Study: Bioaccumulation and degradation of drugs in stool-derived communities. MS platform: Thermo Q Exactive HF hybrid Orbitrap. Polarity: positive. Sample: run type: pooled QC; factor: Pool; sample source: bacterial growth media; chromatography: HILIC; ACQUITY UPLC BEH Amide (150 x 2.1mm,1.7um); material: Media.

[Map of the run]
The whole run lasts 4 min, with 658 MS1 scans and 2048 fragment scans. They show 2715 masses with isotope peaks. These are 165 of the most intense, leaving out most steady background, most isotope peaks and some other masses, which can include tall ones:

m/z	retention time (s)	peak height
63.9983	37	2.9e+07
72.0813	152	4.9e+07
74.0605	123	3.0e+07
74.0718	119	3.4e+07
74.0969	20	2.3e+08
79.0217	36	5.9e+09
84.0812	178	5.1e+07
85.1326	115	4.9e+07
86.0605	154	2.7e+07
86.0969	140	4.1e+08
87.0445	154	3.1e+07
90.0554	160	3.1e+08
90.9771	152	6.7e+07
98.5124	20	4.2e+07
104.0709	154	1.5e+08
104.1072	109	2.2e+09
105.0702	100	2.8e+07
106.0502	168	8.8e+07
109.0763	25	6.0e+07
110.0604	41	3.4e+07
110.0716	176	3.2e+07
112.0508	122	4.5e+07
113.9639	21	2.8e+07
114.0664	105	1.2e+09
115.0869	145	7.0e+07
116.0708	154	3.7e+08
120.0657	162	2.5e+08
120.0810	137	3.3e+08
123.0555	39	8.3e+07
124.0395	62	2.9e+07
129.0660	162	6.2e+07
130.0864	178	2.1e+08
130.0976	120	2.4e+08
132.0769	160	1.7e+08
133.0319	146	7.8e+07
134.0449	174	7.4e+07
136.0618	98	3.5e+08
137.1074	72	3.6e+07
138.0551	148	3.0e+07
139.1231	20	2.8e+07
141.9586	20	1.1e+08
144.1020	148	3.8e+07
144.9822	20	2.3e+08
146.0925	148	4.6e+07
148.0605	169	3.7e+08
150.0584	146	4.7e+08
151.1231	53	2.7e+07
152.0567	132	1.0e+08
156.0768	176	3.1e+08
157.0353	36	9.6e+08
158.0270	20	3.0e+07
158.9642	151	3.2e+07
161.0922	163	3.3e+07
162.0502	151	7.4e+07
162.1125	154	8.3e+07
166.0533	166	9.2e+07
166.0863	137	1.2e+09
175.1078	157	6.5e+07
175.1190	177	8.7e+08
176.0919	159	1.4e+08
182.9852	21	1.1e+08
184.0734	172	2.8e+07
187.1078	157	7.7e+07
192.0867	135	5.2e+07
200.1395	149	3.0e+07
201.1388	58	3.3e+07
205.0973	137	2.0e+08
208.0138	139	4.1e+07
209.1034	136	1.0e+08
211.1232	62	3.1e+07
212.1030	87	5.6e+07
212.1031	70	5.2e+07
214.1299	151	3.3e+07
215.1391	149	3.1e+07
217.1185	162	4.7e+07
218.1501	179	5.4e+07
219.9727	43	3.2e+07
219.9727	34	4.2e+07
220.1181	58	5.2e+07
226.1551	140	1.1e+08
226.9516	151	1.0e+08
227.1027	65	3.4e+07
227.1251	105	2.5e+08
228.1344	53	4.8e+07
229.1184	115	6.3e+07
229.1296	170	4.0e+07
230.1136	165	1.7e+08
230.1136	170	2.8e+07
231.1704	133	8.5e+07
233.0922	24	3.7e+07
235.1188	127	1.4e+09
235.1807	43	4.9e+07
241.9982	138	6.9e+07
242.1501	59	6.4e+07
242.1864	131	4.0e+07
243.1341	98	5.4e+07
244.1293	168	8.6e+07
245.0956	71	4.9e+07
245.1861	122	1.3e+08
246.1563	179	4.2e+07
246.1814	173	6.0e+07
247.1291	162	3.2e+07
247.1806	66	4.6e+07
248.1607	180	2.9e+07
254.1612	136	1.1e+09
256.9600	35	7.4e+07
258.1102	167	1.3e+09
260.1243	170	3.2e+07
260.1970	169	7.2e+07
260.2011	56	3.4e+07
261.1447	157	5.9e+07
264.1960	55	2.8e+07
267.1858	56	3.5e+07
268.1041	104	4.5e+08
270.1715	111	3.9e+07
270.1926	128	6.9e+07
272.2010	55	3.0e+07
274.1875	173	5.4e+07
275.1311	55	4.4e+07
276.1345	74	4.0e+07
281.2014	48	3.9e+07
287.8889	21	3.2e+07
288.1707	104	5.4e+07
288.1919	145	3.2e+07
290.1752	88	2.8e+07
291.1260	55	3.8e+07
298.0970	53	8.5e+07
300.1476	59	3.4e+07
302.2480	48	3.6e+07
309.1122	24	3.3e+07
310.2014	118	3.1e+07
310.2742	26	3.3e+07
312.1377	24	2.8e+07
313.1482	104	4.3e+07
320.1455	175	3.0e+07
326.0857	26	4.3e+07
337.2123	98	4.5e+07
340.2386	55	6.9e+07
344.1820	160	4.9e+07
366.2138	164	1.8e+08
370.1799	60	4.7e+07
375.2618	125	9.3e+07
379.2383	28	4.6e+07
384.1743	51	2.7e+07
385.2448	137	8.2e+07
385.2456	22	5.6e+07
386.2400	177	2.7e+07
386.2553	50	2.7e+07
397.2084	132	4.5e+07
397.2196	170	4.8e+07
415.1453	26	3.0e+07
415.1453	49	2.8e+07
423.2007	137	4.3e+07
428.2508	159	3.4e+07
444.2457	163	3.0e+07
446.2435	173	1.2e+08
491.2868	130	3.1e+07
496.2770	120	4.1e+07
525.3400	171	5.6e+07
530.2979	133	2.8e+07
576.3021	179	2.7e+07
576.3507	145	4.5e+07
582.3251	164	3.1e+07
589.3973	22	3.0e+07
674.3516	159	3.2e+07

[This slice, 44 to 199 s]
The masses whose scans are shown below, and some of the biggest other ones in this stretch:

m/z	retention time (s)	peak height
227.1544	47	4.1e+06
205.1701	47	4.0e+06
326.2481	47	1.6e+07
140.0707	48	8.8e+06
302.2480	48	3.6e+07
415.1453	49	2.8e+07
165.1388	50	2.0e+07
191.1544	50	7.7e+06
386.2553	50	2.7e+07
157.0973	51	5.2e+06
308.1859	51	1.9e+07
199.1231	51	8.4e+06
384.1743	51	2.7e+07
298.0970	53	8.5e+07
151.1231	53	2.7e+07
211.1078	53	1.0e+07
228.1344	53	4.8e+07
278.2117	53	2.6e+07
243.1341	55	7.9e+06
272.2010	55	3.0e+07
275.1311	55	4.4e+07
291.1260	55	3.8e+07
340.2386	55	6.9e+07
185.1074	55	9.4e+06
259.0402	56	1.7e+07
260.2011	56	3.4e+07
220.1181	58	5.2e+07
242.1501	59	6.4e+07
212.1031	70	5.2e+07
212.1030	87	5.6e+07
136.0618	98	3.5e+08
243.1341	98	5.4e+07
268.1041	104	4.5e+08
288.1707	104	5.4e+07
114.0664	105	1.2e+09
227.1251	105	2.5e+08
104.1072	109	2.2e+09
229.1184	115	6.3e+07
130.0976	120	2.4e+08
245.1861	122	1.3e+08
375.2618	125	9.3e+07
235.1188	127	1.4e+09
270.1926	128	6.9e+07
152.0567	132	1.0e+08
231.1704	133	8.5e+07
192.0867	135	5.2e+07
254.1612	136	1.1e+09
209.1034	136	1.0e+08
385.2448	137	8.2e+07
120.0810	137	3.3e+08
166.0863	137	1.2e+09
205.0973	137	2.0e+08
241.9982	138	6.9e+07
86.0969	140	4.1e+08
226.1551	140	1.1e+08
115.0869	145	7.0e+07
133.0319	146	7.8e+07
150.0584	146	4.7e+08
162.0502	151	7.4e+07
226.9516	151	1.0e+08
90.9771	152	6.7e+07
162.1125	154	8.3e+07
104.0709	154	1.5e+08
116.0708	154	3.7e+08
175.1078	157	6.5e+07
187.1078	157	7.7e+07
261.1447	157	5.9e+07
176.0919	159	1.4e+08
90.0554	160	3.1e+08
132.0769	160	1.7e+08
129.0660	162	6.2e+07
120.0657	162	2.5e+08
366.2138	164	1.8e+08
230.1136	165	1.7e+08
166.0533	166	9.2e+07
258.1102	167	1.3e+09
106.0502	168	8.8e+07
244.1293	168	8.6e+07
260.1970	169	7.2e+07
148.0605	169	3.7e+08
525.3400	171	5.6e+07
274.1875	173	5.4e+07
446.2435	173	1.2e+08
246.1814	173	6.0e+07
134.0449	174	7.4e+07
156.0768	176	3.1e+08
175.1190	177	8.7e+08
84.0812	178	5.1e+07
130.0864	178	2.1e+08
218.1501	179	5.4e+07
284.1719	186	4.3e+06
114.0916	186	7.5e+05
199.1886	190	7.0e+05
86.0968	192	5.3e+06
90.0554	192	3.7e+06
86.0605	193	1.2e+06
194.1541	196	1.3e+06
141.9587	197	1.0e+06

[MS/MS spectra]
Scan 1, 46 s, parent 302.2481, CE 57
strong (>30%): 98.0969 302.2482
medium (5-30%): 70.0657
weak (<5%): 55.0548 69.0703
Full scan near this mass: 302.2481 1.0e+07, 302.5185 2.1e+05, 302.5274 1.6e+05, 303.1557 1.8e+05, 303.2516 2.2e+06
C20H31NO, [M+H]+, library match (level 2). SMILES c1ccc(C(O)(CCN2CCCCC2)C2CCCCC2)cc1 Stereochemistry is not determined.

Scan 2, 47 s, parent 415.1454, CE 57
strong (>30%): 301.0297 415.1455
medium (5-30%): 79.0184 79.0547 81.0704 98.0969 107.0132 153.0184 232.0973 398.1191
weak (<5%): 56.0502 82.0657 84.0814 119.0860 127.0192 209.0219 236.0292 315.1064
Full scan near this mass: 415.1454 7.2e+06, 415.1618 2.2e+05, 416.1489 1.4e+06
Tentative: flecainide (C17H20F6N2O3, [M+H]+), O=C(NCC1CCCCN1)c1cc(OCC(F)(F)F)ccc1OCC(F)(F)F, or a close isomer. (Benzenoids > Benzene and substituted derivatives)

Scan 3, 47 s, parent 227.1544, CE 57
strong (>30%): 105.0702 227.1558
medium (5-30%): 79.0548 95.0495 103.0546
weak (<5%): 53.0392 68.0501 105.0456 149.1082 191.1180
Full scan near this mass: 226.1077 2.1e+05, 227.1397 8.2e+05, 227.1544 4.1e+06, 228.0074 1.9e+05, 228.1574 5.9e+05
Composition C15H19N2+; not identified further. Estimated probability 0.98.

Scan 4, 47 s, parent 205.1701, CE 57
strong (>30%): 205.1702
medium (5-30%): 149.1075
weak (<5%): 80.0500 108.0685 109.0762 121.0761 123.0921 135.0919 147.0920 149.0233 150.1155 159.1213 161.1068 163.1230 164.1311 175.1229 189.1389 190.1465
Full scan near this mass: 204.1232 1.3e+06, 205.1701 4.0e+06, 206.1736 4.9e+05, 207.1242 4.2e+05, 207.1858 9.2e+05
Ion C13H21N2+, likely [M+H]+ of C13H20N2; structure open. Estimated probability 0.85.

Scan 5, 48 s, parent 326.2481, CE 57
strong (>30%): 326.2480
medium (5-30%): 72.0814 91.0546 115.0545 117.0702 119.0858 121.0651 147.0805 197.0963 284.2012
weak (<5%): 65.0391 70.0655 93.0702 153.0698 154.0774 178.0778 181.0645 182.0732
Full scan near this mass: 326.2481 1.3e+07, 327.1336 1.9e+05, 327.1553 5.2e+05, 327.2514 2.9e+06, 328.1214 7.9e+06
C22H31NO, seen as [M+H]+. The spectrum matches tolterodine, Cc1ccc(O)c(C(CCN(C(C)C)C(C)C)c2ccccc2)c1 (MSI level 2). Isomers are not excluded. Compound class: Benzene and substituted derivatives.

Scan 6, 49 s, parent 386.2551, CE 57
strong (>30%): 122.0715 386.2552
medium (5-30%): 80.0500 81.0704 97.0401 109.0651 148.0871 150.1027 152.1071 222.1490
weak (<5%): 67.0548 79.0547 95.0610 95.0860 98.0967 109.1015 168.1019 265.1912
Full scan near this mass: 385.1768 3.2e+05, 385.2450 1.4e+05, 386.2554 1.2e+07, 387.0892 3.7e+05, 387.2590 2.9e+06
Level 2: buspirone | C21H31N5O2 | [M+H]+ | C1CCCC12CC(=O)N(CCCCN1CCN(c3ncccn3)CC1)C(=O)C2

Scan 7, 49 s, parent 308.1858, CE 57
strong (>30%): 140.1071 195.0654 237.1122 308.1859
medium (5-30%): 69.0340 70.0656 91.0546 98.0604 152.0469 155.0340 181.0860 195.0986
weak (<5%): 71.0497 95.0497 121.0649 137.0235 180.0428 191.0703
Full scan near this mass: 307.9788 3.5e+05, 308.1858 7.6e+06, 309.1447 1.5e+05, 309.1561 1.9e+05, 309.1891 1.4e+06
[M+H]+, C17H25NO4, COc1cc(OC)c(C(=O)CCCN2CCCC2)c(OC)c1, Buflomedil [level 2]. (Organic oxygen compounds / Organooxygen compounds)

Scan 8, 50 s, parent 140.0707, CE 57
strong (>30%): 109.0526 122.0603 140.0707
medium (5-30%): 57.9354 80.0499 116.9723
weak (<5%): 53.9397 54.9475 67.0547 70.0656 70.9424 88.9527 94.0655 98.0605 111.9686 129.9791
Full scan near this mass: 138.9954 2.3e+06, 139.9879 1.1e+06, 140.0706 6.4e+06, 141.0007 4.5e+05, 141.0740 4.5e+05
Ion C7H10NO2+, likely [M+H]+ of C7H9NO2; structure open. Estimated probability 1.00. Likely class: Pyridines and derivatives.
Candidates for C7H9NO2 [M+H]+, with the chance of each:
6-(2-hydroxyethyl)pyridin-3-ol, OCCc1ccc(O)cn1: 0.34
5-(2-hydroxyethyl)pyridin-3-ol, OCCc1cncc(O)c1: 0.13
2-(2-hydroxyethyl)pyridin-3-ol, OCCc1ncccc1O: 0.07
6-(2-hydroxyethyl)-3H-pyridin-4-one, O=C1C=C(CCO)N=CC1: 0.04
4-(2-hydroxyethyl)pyridin-3-ol, OCCc1ccncc1O: 0.04
none of these: 0.38

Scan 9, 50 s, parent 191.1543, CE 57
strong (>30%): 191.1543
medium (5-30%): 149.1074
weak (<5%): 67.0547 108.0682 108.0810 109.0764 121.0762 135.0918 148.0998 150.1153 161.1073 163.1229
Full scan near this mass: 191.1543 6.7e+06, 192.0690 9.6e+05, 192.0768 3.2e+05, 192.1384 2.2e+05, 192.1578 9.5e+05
Ion C12H19N2+, likely [M+H]+ of C12H18N2; structure open. Estimated probability 0.72.

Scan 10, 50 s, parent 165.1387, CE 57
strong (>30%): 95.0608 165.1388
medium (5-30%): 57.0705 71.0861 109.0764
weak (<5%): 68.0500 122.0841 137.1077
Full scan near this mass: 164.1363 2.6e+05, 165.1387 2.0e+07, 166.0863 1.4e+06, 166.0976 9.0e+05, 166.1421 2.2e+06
Composition C10H17N2+; not identified further. Estimated probability 1.00.

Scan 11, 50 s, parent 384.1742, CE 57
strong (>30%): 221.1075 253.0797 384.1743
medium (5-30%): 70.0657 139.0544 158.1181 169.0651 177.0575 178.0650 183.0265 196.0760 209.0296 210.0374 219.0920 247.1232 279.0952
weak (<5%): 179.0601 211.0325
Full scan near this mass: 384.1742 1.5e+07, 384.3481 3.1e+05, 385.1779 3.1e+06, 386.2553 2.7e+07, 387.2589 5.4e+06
Neutral formula C21H25N3O2S ([M+H]+); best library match Quetiapine, SMILES OCCOCCN1CCN(C2=Nc3ccccc3Sc3ccccc32)CC1. Stereochemistry is not determined. Class: Organoheterocyclic compounds > Benzothiazepines.

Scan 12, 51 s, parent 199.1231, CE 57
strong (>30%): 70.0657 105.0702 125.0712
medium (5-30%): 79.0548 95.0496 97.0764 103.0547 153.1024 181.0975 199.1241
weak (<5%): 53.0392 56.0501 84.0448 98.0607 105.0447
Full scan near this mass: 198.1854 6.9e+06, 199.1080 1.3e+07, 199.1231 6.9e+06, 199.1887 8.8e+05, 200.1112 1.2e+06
Composition C13H15N2+; not identified further. Estimated probability 0.99.
Candidates, with the chance of each:
1-[(3-methylphenyl)methyl]pyridin-1-ium-2-amine, Cc1cccc(C[n+]2ccccc2N)c1 as [M]+: 0.34
Cc1ccccc1C[n+]1ccccc1N as [M]+ (in silico): 0.06
1-[(3-methylphenyl)methyl]pyridin-4-imine, Cc1cccc(Cn2ccc(=N)cc2)c1 as [M]+: 0.03
none of these: 0.57

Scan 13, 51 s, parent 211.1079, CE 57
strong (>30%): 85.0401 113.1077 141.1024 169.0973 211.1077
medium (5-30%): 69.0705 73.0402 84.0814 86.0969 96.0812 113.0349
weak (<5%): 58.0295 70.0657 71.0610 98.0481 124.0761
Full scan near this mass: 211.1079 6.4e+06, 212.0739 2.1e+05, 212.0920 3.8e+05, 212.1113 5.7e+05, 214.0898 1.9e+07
Composition C10H15N2O3+; not identified further. Estimated probability 0.96. Likely class: Carboxylic acids and derivatives.

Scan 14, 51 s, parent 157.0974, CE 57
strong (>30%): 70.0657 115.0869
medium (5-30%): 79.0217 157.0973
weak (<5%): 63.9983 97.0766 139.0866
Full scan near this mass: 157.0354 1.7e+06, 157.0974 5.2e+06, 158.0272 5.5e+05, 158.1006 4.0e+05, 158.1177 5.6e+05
Composition C7H13N2O2+; not identified further. Estimated probability 1.00.

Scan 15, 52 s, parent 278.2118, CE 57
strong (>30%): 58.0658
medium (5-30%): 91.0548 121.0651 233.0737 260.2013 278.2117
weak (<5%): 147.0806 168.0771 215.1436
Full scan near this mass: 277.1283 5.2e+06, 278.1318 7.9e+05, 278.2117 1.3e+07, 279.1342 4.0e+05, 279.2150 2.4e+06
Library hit: Venlafaxine; C17H27NO2; [M+H]+; C1CCCCC1(O)C(CN(C)C)c1ccc(OC)cc1. The spectrum does not separate it from Zenidolol (Cc1ccc(OCC(O)C(C)NC(C)C)c2c1CCC2).

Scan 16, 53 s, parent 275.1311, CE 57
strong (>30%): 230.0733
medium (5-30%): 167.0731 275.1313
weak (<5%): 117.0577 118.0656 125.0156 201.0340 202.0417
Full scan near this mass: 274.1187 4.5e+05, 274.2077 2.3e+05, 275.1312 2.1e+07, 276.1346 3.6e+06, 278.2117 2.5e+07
Level 2: chlorpheniramine | C16H19ClN2 | [M+H]+ | c1(C(CCN(C)C)c2ccc(Cl)cc2)ccccn1. (Organoheterocyclic compounds / Pyridines and derivatives)

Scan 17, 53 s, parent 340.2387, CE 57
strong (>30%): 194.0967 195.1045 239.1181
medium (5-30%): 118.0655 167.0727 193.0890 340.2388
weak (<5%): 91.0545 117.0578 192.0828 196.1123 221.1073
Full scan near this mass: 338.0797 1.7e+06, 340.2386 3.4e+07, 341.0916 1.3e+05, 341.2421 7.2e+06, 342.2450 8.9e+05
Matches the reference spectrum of disopyramide. Formula C21H29N3O, ion [M+H]+, structure CC(C)N(CCC(C(N)=O)(c1ccccc1)c1ccccn1)C(C)C. Compound class: Organoheterocyclic compounds / Pyridines and derivatives.

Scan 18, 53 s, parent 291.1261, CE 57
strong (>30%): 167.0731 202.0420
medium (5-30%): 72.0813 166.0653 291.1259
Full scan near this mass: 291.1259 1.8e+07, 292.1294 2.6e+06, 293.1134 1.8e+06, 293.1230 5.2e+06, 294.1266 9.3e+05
Best structure, with high confidence: carbinoxamine, CN(C)CCOC(c1ccc(Cl)cc1)c1ccccn1 (C16H19ClN2O, [M+H]+). Estimated probability 0.91. Likely class: Benzene and substituted derivatives.
Candidates for C16H19ClN2O [M+H]+, with the chance of each:
carbinoxamine, CN(C)CCOC(c1ccc(Cl)cc1)c1ccccn1: 0.91
none of these: 0.09

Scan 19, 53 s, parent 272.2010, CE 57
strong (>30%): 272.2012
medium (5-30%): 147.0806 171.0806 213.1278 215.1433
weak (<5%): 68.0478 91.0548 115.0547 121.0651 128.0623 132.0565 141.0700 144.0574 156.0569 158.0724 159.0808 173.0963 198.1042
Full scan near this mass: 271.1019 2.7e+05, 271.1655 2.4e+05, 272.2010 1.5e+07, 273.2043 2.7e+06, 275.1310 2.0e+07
Putatively Dextromethorphan (C18H25NO, [M+H]+): COc1ccc2c(c1)C13CCCCC1C(C2)N(C)CC3

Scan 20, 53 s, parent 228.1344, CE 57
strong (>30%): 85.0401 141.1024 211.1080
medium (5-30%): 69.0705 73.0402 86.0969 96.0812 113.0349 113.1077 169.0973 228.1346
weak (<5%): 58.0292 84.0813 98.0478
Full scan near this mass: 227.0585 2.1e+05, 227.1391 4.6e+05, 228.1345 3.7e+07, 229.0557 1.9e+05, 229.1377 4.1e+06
Ion C10H18N3O3+, likely [M+H]+ of C10H17N3O3; structure open. Estimated probability 0.90. Likely class: Carboxylic acids and derivatives.
Candidates for C10H17N3O3 [M+H]+, with the chance of each:
Cordycedipeptide A, CCC(C)C1NC(=O)C(CC(N)=O)NC1=O: 0.39
CC(C)CC1NC(=O)C(CC(N)=O)NC1=O: 0.20
none of these: 0.41

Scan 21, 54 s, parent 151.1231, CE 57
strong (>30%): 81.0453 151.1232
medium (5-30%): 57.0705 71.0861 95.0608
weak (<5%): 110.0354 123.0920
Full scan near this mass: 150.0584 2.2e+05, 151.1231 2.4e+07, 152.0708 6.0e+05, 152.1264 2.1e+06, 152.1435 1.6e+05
Composition C9H15N2+; not identified further. Estimated probability 1.00.

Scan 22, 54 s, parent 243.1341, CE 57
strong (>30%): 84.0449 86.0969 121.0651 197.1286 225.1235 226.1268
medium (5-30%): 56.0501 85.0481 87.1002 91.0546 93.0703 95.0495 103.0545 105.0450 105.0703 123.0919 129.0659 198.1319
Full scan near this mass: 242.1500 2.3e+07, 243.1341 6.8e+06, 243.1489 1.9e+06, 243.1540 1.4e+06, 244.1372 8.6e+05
Ion C11H19N2O4+, likely [M+H]+ of C11H18N2O4; structure open. Estimated probability 0.99. Likely class: Carboxylic acids and derivatives.
Candidates for C11H18N2O4 [M+H]+, with the chance of each:
CC(C)CC1NC(=O)C(CCC(=O)O)NC1=O: 0.48
3-(5-butan-2-yl-3,6-dioxopiperazin-2-yl)propanoic acid, CCC(C)C1NC(=O)C(CCC(=O)O)NC1=O: 0.04
none of these: 0.48

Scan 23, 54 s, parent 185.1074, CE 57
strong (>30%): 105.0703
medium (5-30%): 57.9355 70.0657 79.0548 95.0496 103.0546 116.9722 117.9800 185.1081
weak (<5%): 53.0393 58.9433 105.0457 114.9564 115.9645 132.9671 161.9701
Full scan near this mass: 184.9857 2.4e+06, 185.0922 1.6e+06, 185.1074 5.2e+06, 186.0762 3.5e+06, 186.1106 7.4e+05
Ion C12H13N2+, likely [M]+ of C12H13N2; structure open. Estimated probability 0.93.
Candidates for C12H13N2 [M]+, with the chance of each:
1-[(3-methylphenyl)methyl]pyrazin-1-ium, Cc1cccc(C[n+]2ccncc2)c1: 0.43
1-[(4-methylphenyl)methyl]pyrazin-1-ium, Cc1ccc(C[n+]2ccncc2)cc1: 0.14
1-[(2-methylphenyl)methyl]pyrazin-1-ium, Cc1ccccc1C[n+]1ccncc1: 0.07
1-(2-phenylethyl)pyrazin-1-ium, c1ccc(CC[n+]2ccncc2)cc1: 0.04
none of these: 0.32

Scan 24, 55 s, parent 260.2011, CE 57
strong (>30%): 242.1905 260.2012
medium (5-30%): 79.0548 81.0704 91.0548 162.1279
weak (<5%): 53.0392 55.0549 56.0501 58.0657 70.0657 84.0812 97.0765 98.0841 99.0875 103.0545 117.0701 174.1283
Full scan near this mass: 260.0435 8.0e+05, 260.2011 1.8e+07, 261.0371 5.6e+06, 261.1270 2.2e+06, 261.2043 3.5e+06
Formula C17H25NO, ion [M+H]+. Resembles Vesamicol (OC1CCCCC1N1CCC(c2ccccc2)CC1) but not peak for peak; possibly an isomer.

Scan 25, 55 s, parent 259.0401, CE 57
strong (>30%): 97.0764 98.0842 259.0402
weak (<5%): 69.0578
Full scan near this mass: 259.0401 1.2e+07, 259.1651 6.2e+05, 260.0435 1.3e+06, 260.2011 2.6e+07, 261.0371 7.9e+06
Best structure, with high confidence: Lofexidine, CC(Oc1c(Cl)cccc1Cl)C1=NCCN1 (C11H12Cl2N2O, [M+H]+). Estimated probability 0.92. Likely class: Benzene and substituted derivatives.
Candidates for C11H12Cl2N2O [M+H]+, with the chance of each:
Lofexidine, CC(Oc1c(Cl)cccc1Cl)C1=NCCN1: 0.92
none of these: 0.08

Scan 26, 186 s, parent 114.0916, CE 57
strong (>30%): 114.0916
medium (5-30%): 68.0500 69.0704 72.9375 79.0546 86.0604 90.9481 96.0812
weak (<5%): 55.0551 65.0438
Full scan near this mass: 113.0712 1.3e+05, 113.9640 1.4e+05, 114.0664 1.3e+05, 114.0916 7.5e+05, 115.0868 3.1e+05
Precursor loses H2O to 96.0812, H2O + NH3 to 79.0546, CH3NO to 69.0704, C2H6O to 68.0500. Tentatively Caprolactam, OC1=NCCCCC1 (C6H11NO, [M+H]+). This scan alone may not settle the call. Estimated probability 0.50.
Candidates, with the chance of each:
Caprolactam, OC1=NCCCCC1 as [M+H]+: 0.50
Aminocaproic acid, NCCCCCC(=O)O as [M+H-H2O]+: 0.06
none of these: 0.44

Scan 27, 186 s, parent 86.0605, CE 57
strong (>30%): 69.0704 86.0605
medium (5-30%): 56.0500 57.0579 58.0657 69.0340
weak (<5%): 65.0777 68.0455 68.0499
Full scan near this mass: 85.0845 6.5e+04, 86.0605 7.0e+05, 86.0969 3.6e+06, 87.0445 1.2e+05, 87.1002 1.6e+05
Precursor loses NH3 to 69.0340. Ion C4H8NO+, likely [M+H]+ of C4H7NO; structure open. Estimated probability 0.94. The spectrum may be mixed.
Candidates, with the chance of each:
2-Pyrrolidinone, OC1=NCCC1 as [M+H]+: 0.12
gamma-Aminobutyric acid, NCCCC(=O)O as [M+H-H2O]+: 0.04
none of these: 0.84

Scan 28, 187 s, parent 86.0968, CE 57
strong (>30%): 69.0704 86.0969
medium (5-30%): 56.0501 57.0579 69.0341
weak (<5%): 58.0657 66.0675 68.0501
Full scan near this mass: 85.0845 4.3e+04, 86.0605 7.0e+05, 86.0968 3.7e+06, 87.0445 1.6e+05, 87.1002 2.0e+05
Precursor loses NH3 to 69.0704, C2H4 to 58.0657. Ion C5H12N+, likely [M+H]+ of C5H11N; structure open. Estimated probability 0.80.
Candidates for C5H11N [M+H]+, with the chance of each:
pentan-2-imine, CCCC(C)=N: 0.15
Piperidine, C1CCNCC1: 0.10
none of these: 0.75

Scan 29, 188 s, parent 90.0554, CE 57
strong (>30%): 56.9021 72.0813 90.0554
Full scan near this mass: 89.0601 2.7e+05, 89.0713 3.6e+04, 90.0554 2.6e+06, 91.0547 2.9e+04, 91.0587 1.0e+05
Composition C3H8NO2+; not identified further. This scan alone may not settle the call.

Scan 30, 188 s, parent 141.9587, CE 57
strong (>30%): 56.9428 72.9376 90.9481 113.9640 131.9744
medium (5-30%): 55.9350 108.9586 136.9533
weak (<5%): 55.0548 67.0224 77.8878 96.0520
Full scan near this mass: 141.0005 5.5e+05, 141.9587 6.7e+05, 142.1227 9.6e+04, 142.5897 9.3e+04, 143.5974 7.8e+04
Reads as inorganic or metal-containing ion. Estimated probability 0.80.

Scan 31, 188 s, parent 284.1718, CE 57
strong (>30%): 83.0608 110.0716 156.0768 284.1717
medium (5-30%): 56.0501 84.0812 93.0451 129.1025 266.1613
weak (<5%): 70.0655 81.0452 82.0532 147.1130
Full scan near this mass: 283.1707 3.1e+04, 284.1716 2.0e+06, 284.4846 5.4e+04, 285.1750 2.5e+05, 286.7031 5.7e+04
Precursor loses H2O to 266.1613. Tentatively Histidinyl-Lysine, NCCCCC(NC(=O)C(N)Cc1c[nH]cn1)C(=O)O or a related isomer (C12H21N5O3, [M+H]+). Estimated probability 0.51.
Candidates for C12H21N5O3 [M+H]+, with the chance of each:
Histidinyl-Lysine, NCCCCC(NC(=O)C(N)Cc1c[nH]cn1)C(=O)O: 0.33
lysylhistidine, NCCCCC(N)C(=O)NC(Cc1cnc[nH]1)C(=O)O: 0.14
none of these: 0.53

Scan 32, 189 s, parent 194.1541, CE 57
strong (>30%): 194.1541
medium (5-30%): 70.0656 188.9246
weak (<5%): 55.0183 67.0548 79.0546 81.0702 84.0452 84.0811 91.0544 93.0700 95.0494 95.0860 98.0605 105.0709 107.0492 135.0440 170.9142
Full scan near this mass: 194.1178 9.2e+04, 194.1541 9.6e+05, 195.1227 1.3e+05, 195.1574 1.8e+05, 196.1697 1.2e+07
Composition C12H20NO+; not identified further. Estimated probability 0.99.

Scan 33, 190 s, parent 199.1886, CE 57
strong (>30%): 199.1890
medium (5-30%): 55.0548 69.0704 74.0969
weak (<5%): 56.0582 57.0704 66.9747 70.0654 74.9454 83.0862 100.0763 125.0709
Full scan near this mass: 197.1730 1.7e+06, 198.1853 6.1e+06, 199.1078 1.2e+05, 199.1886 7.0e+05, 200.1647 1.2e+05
Tentatively Azacyclotridecan-2-one, O=C1CCCCCCCCCCCN1 (C12H23NO, [M+H]+). The selected precursor is its M+1 isotope peak. Estimated probability 0.68.

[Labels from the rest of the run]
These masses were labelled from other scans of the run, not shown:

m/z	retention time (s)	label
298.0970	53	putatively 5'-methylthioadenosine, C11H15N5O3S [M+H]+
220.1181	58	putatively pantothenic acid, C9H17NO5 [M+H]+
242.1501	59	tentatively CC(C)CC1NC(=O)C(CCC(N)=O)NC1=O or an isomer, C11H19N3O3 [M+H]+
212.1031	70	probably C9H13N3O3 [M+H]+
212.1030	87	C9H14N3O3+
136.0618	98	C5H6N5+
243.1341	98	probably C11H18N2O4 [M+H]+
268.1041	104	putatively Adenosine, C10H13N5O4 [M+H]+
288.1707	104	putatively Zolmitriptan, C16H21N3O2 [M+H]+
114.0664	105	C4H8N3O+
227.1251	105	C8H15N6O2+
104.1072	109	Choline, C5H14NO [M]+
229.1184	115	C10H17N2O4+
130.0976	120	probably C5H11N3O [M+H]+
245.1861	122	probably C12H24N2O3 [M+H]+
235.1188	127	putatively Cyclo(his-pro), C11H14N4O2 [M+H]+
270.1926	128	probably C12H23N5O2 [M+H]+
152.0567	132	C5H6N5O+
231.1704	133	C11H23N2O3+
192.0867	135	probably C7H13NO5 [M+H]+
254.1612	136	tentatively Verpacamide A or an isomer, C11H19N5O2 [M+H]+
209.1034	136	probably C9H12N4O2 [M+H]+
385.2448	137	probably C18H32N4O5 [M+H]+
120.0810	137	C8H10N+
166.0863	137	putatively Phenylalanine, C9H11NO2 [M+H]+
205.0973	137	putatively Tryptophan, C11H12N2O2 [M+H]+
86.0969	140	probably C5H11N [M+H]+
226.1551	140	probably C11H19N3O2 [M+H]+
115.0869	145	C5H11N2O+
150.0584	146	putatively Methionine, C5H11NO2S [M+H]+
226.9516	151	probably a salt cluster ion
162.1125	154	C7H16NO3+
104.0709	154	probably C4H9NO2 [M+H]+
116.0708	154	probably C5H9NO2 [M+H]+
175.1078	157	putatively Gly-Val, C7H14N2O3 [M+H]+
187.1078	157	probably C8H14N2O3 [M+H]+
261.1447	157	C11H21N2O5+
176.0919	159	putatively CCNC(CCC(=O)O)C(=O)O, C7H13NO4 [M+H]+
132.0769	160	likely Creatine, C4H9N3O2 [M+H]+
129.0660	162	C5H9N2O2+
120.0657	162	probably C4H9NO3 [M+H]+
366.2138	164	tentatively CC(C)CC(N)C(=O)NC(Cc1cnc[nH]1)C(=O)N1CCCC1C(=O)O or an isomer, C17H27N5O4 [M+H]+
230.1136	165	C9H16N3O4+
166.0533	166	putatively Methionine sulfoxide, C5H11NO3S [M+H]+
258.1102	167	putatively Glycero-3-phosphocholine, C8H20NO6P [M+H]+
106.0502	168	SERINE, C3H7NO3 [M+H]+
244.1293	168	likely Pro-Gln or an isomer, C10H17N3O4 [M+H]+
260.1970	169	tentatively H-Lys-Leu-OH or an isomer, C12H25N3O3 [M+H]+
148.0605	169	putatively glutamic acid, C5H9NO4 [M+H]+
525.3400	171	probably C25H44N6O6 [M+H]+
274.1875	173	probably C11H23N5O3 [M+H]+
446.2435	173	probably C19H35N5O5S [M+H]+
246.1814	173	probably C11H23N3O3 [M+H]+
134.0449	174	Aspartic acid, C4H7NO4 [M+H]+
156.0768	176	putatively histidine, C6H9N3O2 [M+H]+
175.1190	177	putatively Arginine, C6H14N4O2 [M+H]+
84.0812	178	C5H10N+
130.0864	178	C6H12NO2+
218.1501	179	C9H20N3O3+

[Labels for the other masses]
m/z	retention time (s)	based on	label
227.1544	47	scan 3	C15H19N2+
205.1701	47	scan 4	probably C13H20N2 [M+H]+
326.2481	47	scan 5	putatively tolterodine, C22H31NO [M+H]+
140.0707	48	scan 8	probably C7H9NO2 [M+H]+
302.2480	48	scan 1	putatively OC(CCN1CCCCC1)(c1ccccc1)C1CCCCC1, C20H31NO [M+H]+
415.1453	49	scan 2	tentatively flecainide or an isomer, C17H20F6N2O3 [M+H]+
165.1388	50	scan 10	C10H17N2+
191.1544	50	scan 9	probably C12H18N2 [M+H]+
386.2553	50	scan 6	putatively buspirone, C21H31N5O2 [M+H]+
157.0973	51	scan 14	C7H13N2O2+
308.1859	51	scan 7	putatively Buflomedil, C17H25NO4 [M+H]+
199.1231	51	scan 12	C13H15N2+
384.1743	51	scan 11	putatively Quetiapine, C21H25N3O2S [M+H]+
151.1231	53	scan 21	C9H15N2+
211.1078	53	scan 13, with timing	probably [M+H-NH3]+ of the molecule that gives 228.1344 (C10H17N3O3)
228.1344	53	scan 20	probably C10H17N3O3 [M+H]+
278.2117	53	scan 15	putatively Venlafaxine or an isomer, C17H27NO2 [M+H]+
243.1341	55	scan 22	probably C11H18N2O4 [M+H]+
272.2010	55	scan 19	putatively Dextromethorphan, C18H25NO [M+H]+
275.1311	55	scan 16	putatively chlorpheniramine, C16H19ClN2 [M+H]+
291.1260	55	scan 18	carbinoxamine, C16H19ClN2O [M+H]+
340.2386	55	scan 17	putatively disopyramide, C21H29N3O [M+H]+
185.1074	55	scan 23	probably C12H13N2 [M]+
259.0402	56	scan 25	Lofexidine, C11H12Cl2N2O [M+H]+
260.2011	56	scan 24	tentatively Vesamicol or an isomer, C17H25NO [M+H]+
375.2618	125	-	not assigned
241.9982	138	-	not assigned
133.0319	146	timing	probably [M+H-NH3]+ of the molecule that gives 150.0584 (putatively Methionine)
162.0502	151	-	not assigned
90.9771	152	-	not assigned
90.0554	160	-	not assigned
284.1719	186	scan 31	tentatively Histidinyl-Lysine or an isomer, C12H21N5O3 [M+H]+
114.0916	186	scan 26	tentatively Caprolactam, C6H11NO [M+H]+, usually a lab contaminant
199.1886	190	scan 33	perhaps an isotope peak of C12H24NO+
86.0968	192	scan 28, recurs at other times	probably C5H11N [M+H]+ (perhaps background, or a peak's tail)
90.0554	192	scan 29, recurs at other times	probably C3H8NO2+ (perhaps background, or a peak's tail)
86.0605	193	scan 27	probably C4H7NO [M+H]+ (the spectrum may be mixed)
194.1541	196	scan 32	C12H20NO+
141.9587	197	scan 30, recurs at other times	probably an inorganic or metal-containing ion (perhaps background, or a peak's tail)

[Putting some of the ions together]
- At 53 s, 2 masses probably come from one molecule, C10H17N3O3: 228.1344 [M+H]+ and 211.1078 [M+H-NH3]+.
- At 146 s, 2 masses probably come from one molecule, putatively Methionine (C5H11NO2S): 150.0584 [M+H]+ and 133.0319 [M+H-NH3]+.